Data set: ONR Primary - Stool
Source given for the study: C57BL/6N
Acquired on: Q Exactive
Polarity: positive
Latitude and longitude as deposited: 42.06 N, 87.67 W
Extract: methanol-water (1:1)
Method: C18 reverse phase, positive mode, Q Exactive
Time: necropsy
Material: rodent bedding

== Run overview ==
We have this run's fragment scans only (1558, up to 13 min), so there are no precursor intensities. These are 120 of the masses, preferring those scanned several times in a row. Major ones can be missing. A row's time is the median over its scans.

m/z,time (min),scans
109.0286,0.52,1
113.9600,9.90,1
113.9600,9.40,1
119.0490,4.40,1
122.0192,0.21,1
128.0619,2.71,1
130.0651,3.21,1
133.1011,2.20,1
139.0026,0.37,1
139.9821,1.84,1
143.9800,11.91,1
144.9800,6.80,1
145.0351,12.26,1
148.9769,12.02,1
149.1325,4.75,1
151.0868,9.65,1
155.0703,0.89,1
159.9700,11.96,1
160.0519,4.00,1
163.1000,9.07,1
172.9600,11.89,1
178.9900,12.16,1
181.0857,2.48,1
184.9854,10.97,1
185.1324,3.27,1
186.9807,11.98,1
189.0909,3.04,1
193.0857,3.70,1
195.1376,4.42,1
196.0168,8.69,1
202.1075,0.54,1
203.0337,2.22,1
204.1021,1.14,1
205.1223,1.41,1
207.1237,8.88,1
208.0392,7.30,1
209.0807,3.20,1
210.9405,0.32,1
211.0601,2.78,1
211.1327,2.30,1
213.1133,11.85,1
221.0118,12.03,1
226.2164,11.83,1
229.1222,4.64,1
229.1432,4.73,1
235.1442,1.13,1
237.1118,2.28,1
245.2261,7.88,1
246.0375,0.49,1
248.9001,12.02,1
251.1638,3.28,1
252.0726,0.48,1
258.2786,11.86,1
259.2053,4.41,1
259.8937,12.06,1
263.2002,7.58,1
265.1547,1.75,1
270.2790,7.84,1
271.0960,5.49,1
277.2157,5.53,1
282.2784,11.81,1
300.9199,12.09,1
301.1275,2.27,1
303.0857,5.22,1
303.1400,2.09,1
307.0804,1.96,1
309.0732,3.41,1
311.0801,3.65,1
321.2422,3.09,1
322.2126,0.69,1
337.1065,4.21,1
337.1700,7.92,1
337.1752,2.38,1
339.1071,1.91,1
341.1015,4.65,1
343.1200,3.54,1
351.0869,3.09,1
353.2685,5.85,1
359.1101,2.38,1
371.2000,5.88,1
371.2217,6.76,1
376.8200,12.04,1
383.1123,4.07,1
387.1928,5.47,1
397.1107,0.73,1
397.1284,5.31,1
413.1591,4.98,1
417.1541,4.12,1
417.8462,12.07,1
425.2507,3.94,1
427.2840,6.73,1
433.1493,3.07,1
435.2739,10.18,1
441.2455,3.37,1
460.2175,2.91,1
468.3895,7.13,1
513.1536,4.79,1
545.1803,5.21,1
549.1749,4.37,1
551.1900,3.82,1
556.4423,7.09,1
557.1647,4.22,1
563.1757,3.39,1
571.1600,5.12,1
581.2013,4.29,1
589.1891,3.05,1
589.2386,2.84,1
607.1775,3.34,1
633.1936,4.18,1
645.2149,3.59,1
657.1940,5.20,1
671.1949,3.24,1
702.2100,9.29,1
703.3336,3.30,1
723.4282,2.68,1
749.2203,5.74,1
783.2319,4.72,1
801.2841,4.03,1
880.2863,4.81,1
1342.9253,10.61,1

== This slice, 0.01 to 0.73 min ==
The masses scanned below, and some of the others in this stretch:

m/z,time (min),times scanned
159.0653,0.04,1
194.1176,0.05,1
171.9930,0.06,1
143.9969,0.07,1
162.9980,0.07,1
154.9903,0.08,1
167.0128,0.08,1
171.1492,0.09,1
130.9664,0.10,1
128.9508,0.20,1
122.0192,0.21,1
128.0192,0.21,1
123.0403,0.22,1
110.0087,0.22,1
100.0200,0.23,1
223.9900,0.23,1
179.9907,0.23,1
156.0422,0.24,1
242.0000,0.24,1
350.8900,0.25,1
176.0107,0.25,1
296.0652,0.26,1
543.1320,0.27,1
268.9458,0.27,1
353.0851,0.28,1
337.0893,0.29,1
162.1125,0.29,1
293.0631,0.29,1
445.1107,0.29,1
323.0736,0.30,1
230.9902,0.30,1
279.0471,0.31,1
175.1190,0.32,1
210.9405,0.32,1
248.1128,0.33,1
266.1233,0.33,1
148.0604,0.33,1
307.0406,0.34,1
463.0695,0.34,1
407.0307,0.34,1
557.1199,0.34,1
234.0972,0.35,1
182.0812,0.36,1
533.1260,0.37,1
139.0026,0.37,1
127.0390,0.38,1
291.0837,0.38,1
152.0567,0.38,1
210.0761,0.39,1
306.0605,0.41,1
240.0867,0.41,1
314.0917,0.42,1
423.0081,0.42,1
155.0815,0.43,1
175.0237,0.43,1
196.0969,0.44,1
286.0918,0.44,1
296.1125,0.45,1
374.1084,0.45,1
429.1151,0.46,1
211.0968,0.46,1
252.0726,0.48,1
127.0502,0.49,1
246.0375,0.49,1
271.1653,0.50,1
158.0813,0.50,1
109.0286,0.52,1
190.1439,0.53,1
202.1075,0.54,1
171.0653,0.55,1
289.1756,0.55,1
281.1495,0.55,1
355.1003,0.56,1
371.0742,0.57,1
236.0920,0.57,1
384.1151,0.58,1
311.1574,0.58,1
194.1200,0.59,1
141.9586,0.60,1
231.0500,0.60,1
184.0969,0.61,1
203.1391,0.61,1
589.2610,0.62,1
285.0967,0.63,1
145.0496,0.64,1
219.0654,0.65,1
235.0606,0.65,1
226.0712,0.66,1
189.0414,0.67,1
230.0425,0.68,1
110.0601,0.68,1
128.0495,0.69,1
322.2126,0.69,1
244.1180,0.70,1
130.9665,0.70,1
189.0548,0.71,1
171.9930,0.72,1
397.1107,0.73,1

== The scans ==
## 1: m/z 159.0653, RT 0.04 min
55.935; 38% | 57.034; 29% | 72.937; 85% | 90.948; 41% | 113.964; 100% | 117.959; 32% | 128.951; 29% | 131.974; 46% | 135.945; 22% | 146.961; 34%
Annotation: Likely inorganic or metal-containing ion. This scan alone may not settle the call.

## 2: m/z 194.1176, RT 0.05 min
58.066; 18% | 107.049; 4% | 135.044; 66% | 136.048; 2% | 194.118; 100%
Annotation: Precursor loses C3H9N to 135.044. Tentatively (4-carboxyphenyl)methyl-trimethylazanium, C[N+](C)(C)Cc1ccc(C(=O)O)cc1 or a related isomer (C11H16NO2, [M]+).
Ranked candidates for C11H16NO2 [M]+:
- 0.35 (4-carboxyphenyl)methyl-trimethylazanium, C[N+](C)(C)Cc1ccc(C(=O)O)cc1
- 0.06 (3-carboxyphenyl)methyl-trimethylazanium, C[N+](C)(C)Cc1cccc(C(=O)O)c1
- 0.59 other

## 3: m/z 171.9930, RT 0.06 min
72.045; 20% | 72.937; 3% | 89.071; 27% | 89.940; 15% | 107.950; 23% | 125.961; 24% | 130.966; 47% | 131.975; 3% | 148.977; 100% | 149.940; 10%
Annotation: Likely inorganic or metal-containing ion.

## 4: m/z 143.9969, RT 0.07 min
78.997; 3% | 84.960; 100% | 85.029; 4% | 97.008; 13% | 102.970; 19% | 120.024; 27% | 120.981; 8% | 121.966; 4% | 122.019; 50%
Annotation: Likely inorganic or metal-containing ion. This scan alone may not settle the call.

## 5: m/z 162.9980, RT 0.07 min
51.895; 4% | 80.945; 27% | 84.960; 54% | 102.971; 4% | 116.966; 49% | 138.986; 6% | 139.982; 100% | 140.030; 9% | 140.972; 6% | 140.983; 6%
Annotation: Likely inorganic or metal-containing ion.

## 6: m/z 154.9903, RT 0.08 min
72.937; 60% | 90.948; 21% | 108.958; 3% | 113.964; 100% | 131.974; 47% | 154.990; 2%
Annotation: Likely inorganic or metal-containing ion.

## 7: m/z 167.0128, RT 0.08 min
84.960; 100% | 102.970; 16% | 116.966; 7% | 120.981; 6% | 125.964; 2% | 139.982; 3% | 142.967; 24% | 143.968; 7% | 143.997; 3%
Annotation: Likely inorganic or metal-containing ion.

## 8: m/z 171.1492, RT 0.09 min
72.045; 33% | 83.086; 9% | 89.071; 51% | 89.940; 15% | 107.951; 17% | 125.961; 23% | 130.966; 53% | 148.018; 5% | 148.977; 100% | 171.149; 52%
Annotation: Fragments: 89.071 C3H9N2O+, 83.086 C6H11+, 72.045 C3H6NO+. Ion formula probably C9H19N2O+. Some main peaks are unassigned, so the spectrum may be mixed.

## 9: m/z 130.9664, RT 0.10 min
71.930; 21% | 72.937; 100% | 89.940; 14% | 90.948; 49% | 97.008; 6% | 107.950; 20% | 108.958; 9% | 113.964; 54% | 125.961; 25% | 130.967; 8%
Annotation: Likely inorganic or metal-containing ion.

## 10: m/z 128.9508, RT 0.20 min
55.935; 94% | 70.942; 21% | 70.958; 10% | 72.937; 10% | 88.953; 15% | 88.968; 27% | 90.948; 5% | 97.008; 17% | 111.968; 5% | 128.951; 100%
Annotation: Likely inorganic or metal-containing ion.

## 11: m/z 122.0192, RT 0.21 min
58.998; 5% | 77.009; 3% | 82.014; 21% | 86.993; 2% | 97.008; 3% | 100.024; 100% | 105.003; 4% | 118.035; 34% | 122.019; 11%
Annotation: Reads as magnesium adduct ion (MgC3H7O2Na+).

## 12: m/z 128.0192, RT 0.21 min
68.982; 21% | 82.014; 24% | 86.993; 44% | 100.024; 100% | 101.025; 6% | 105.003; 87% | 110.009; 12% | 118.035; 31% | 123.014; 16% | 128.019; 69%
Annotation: Reads as magnesium adduct ion (MgC3H6NO3+).

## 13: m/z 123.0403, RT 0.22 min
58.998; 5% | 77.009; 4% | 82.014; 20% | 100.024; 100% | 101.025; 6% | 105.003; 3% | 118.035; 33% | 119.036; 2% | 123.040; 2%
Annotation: Reads as magnesium adduct ion (MgC4H7N2O+).

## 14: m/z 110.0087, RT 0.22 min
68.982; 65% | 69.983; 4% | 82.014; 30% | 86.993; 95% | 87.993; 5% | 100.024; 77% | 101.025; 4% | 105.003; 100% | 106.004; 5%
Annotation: Reads as magnesium adduct ion (MgC3H4NO2+).

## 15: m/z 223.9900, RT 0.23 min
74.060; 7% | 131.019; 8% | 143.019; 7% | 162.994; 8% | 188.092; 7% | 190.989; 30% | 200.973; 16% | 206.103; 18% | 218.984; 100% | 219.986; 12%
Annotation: Likely metal adduct ion.

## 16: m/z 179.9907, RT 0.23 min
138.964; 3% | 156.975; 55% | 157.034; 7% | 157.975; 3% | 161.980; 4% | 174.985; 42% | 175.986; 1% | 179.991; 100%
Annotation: Likely inorganic or metal-containing ion.

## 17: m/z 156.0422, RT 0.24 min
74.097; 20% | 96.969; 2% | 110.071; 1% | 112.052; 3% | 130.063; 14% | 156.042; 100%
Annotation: Likely inorganic or metal-containing ion. This scan alone may not settle the call.

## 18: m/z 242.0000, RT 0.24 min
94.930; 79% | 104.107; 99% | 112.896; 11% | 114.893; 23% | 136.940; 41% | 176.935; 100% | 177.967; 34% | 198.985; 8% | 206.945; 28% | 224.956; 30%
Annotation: Likely inorganic or metal-containing ion.

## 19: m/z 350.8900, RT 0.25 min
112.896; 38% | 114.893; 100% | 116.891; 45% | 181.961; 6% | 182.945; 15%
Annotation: Likely inorganic or metal-containing ion.

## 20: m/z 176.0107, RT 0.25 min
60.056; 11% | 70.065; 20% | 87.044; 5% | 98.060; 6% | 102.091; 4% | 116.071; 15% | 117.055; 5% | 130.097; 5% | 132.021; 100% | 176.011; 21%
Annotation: Precursor loses CO2 to 132.021. Candidate ion formulas, none certain: C5H7NO4P+ 0.12.

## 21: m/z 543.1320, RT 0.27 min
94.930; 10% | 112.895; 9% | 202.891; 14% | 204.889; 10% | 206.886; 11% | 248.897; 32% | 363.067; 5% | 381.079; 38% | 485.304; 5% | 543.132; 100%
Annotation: Precursor loses C6H10O5 to 381.079. Assigned product ions: 381.079 C15H18NaO10+, 363.067 C15H16NaO9+. Ion formula probably C21H28NaO15+.

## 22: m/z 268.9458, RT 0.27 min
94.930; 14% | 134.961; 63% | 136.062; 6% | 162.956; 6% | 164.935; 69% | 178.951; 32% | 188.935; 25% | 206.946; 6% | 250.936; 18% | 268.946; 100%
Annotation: Likely inorganic or metal-containing ion.

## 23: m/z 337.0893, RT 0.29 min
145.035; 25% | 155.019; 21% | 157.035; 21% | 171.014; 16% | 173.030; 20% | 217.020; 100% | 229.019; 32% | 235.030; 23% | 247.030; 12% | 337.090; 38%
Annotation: Candidate ion formulas, none certain: C9H22O11P+ 0.30.

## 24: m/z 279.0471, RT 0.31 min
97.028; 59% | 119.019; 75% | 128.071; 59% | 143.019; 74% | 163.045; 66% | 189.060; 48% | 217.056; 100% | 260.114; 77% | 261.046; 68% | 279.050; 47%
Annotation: Fragments with one fitting formula: 97.028 C5H5O2+.

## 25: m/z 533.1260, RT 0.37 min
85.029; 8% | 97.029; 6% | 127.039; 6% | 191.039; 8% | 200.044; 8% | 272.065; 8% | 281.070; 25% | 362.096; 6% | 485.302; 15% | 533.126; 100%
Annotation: Fragments with one fitting formula: 127.039 C6H7O3+, 97.029 C5H5O2+, 85.029 C4H5O2+.

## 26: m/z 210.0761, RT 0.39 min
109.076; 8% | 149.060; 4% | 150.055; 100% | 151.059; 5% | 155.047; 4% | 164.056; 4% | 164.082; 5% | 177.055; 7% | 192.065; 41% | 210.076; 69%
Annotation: Fragment formulas: 192.065 C10H10NO3+, 150.055 C8H8NO2+. C10H12NO4+; most likely C10H11NO4 as [M+H]+. No structure assigned.

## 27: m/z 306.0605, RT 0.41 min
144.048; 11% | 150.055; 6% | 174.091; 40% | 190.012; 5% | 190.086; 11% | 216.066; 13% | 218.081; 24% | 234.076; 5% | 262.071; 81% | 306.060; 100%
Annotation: Assigned product ions: 262.071 C13H12NO5+, 218.081 C12H12NO3+, 216.066 C12H10NO3+, 190.086 C11H12NO2+, 174.091 C11H12NO+, 150.055 C8H8NO2+. Formula C14H11NO7 ([M+H]+), rings plus double bonds: 10. No structure assigned.

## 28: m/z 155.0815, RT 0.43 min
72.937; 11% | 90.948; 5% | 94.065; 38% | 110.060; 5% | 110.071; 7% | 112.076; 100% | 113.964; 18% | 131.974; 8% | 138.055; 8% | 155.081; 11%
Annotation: The ion is C7H11N2O2+.

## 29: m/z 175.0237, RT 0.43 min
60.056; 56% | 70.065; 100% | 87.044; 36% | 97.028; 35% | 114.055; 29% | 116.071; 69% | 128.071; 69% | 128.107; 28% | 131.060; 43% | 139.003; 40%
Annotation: Precursor loses 2 H2O to 139.003. Fragments with one fitting formula: 97.028 C5H5O2+, 87.044 C4H7O2+.

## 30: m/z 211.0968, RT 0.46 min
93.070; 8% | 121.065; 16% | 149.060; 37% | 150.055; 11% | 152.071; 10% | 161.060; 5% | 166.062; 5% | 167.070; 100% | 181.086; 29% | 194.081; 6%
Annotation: The ion is C11H15O4+.

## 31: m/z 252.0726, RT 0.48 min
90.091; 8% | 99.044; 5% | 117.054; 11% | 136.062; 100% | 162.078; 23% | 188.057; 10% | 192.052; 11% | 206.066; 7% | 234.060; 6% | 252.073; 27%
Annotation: C9H10N5O4+; most likely C9H9N5O4 as [M+H]+. No structure assigned.
Ranked candidates for C9H9N5O4 [M+H]+:
- 0.43 2-(6-aminopurin-9-yl)butanedioic acid, Nc1ncnc2c1ncn2C(CC(=O)O)C(=O)O
- 0.33 2-(9H-purin-6-ylamino)butanedioic acid, O=C(O)CC(Nc1ncnc2[nH]cnc12)C(=O)O
- 0.24 other

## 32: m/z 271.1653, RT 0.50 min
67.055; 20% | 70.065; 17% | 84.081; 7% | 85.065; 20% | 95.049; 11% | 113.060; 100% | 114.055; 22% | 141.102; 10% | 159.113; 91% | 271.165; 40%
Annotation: Assigned product ions: 159.113 C7H15N2O2+, 114.055 C5H8NO2+, 113.060 C6H9O2+. The ion is C13H23N2O4+.

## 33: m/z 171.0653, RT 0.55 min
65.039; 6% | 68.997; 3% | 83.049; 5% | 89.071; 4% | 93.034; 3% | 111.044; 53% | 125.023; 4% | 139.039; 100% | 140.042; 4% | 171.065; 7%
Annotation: C8H11O4+; most likely C8H10O4 as [M+H]+. No structure assigned.

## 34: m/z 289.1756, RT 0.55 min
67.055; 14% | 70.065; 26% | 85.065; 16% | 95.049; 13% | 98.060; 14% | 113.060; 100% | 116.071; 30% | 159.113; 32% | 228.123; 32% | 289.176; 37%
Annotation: The ion is C13H25N2O5+.
Ranked candidates for C13H24N2O5 [M+H]+:
- 0.11 CC(=CC(=O)NCCCC(C(=O)O)[N+](C)(C)[O-])CCO (in silico)
- 0.04 CC(=CC(=O)N(O)CCCC(C(=O)O)N(C)C)CCO (in silico)
- 0.85 other

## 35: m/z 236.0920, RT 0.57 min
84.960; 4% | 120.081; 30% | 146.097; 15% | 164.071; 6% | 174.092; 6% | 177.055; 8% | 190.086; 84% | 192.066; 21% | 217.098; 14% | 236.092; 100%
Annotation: Fragment formulas: 190.086 C11H12NO2+, 120.081 C8H10N+. Ion formula probably C12H14NO4+.

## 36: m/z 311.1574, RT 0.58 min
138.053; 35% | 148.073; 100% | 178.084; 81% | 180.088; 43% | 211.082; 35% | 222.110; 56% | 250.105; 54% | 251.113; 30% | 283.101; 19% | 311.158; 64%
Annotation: The ion is C13H24N2NaO5+. This ion alone may not settle the call.

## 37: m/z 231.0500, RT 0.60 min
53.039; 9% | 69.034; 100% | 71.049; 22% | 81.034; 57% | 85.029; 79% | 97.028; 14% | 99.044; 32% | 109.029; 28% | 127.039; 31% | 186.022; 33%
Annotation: The ion is C9H11O7+.
Ranked candidates:
- 0.44 O=C(O)CC(=O)OCC1OC(O)C(O)C(O)C1O as [M+H-2H2O]+
- 0.05 O=C1CC(=O)OC2C(O)C(O)OC(CO1)C2O as [M+H-H2O]+
- 0.51 other

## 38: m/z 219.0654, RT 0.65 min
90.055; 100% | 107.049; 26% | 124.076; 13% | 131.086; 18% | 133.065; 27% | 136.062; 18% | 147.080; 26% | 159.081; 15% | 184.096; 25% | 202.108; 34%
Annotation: Precursor loses C3H2O3 to 133.065. Fragments with one fitting formula: 131.086 C10H11+, 107.049 C7H7O+, 90.055 C3H8NO2+.

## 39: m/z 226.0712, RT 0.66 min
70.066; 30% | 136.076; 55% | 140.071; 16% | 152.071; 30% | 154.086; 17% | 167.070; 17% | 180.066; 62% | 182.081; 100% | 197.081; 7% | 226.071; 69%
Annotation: C10H12NO5+; most likely C10H11NO5 as [M+H]+. No structure assigned.

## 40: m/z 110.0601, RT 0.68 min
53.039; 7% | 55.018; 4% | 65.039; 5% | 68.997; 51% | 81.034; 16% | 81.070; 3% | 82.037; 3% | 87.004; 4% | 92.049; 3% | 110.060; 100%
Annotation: The ion is C6H8NO+.

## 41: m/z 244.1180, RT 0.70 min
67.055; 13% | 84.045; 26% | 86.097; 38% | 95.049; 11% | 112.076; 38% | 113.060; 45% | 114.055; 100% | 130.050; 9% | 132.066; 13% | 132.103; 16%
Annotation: Precursor loses C5H8O4 to 112.076. C11H18NO5+; most likely C11H17NO5 as [M+H]+. No structure assigned.

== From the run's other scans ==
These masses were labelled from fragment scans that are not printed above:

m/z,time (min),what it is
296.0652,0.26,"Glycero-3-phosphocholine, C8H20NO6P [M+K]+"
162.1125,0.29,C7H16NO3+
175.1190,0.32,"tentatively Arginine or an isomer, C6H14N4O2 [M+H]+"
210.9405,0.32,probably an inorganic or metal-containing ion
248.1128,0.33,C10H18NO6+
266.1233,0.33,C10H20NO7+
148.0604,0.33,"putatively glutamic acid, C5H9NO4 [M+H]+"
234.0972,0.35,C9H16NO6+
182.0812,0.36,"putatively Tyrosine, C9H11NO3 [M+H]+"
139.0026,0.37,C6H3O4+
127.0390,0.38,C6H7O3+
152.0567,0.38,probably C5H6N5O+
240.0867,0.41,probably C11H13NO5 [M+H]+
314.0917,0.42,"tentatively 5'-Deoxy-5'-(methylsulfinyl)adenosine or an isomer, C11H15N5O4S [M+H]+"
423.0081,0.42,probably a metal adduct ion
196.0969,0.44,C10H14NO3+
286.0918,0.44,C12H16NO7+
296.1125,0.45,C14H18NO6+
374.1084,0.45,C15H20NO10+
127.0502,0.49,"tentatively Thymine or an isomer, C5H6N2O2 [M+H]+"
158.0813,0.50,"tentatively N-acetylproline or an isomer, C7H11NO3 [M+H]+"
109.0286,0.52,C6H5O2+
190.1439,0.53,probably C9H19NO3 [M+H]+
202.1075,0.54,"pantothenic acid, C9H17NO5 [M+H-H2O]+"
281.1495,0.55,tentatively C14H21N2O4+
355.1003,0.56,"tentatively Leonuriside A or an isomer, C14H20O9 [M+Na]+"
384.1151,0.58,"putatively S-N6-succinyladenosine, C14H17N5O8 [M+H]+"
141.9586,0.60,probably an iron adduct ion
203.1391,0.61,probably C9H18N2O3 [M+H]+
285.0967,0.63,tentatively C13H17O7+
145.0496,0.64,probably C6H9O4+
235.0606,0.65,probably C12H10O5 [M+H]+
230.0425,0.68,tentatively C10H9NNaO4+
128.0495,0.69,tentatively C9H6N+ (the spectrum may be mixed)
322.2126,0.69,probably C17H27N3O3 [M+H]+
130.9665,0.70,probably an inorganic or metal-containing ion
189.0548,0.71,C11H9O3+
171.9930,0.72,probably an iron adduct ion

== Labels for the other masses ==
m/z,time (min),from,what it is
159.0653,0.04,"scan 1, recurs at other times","probably an inorganic or metal-containing ion (perhaps background, or a peak's tail)"
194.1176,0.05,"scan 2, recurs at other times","tentatively (4-carboxyphenyl)methyl-trimethylazanium or an isomer, C11H16NO2 [M]+, usually a lab contaminant (perhaps background, or a peak's tail)"
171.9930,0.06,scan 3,probably an inorganic or metal-containing ion
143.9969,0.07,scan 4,probably an inorganic or metal-containing ion
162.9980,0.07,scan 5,probably an inorganic or metal-containing ion
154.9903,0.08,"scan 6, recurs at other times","probably an inorganic or metal-containing ion (perhaps background, or a peak's tail)"
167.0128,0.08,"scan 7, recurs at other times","probably an inorganic or metal-containing ion (perhaps background, or a peak's tail)"
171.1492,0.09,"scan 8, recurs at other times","tentatively C9H19N2O+ (the spectrum may be mixed) (perhaps background, or a peak's tail)"
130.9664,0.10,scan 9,probably an inorganic or metal-containing ion
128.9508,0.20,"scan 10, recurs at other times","probably an inorganic or metal-containing ion (perhaps background, or a peak's tail)"
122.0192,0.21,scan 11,probably a magnesium adduct ion
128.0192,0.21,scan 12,probably a magnesium adduct ion
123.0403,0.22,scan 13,probably a magnesium adduct ion
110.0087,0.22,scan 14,probably a magnesium adduct ion
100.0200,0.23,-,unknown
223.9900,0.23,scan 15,probably a metal adduct ion
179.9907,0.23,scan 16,probably an inorganic or metal-containing ion
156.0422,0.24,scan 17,probably an inorganic or metal-containing ion
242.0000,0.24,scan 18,probably an inorganic or metal-containing ion
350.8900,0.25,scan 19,probably an inorganic or metal-containing ion
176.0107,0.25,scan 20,unknown
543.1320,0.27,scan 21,tentatively C21H28NaO15+
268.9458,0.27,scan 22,probably an inorganic or metal-containing ion
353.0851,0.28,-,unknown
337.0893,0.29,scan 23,unknown
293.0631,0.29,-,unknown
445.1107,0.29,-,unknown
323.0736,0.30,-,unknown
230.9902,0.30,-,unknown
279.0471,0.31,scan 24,unknown
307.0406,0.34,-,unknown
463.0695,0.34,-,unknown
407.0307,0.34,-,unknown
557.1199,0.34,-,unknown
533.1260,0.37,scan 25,unknown
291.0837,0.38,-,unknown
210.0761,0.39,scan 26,probably C10H11NO4 [M+H]+
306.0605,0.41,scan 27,probably C14H11NO7 [M+H]+
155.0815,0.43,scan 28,C7H11N2O2+
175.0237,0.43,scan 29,unknown
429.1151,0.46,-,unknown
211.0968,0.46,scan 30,C11H15O4+
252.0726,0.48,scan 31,probably C9H9N5O4 [M+H]+
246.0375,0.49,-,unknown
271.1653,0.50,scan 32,C13H23N2O4+
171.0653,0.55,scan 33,probably C8H10O4 [M+H]+
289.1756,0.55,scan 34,C13H25N2O5+
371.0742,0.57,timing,probably [M+K]+ of the molecule that gives 355.1003 (tentatively Leonuriside A or an isomer)
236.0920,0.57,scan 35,tentatively C12H14NO4+
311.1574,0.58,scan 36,probably C13H24N2NaO5+
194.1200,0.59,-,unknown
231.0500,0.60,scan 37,C9H11O7+
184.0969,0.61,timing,probably [M+H-2H2O]+ of the molecule that gives 202.1075 (pantothenic acid)
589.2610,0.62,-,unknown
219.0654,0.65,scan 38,unknown
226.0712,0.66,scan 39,probably C10H11NO5 [M+H]+
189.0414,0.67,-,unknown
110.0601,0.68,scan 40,probably C6H8NO+
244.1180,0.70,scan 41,probably C11H17NO5 [M+H]+
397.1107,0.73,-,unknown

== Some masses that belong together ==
- At 0.54 min, 2 masses probably come from one molecule, pantothenic acid (C9H17NO5): 202.1075 [M+H-H2O]+ and 184.0969 [M+H-2H2O]+.
- At 0.56 min, 2 masses probably come from one molecule, tentatively Leonuriside A or an isomer (C14H20O9): 355.1003 [M+Na]+ and 371.0742 [M+K]+.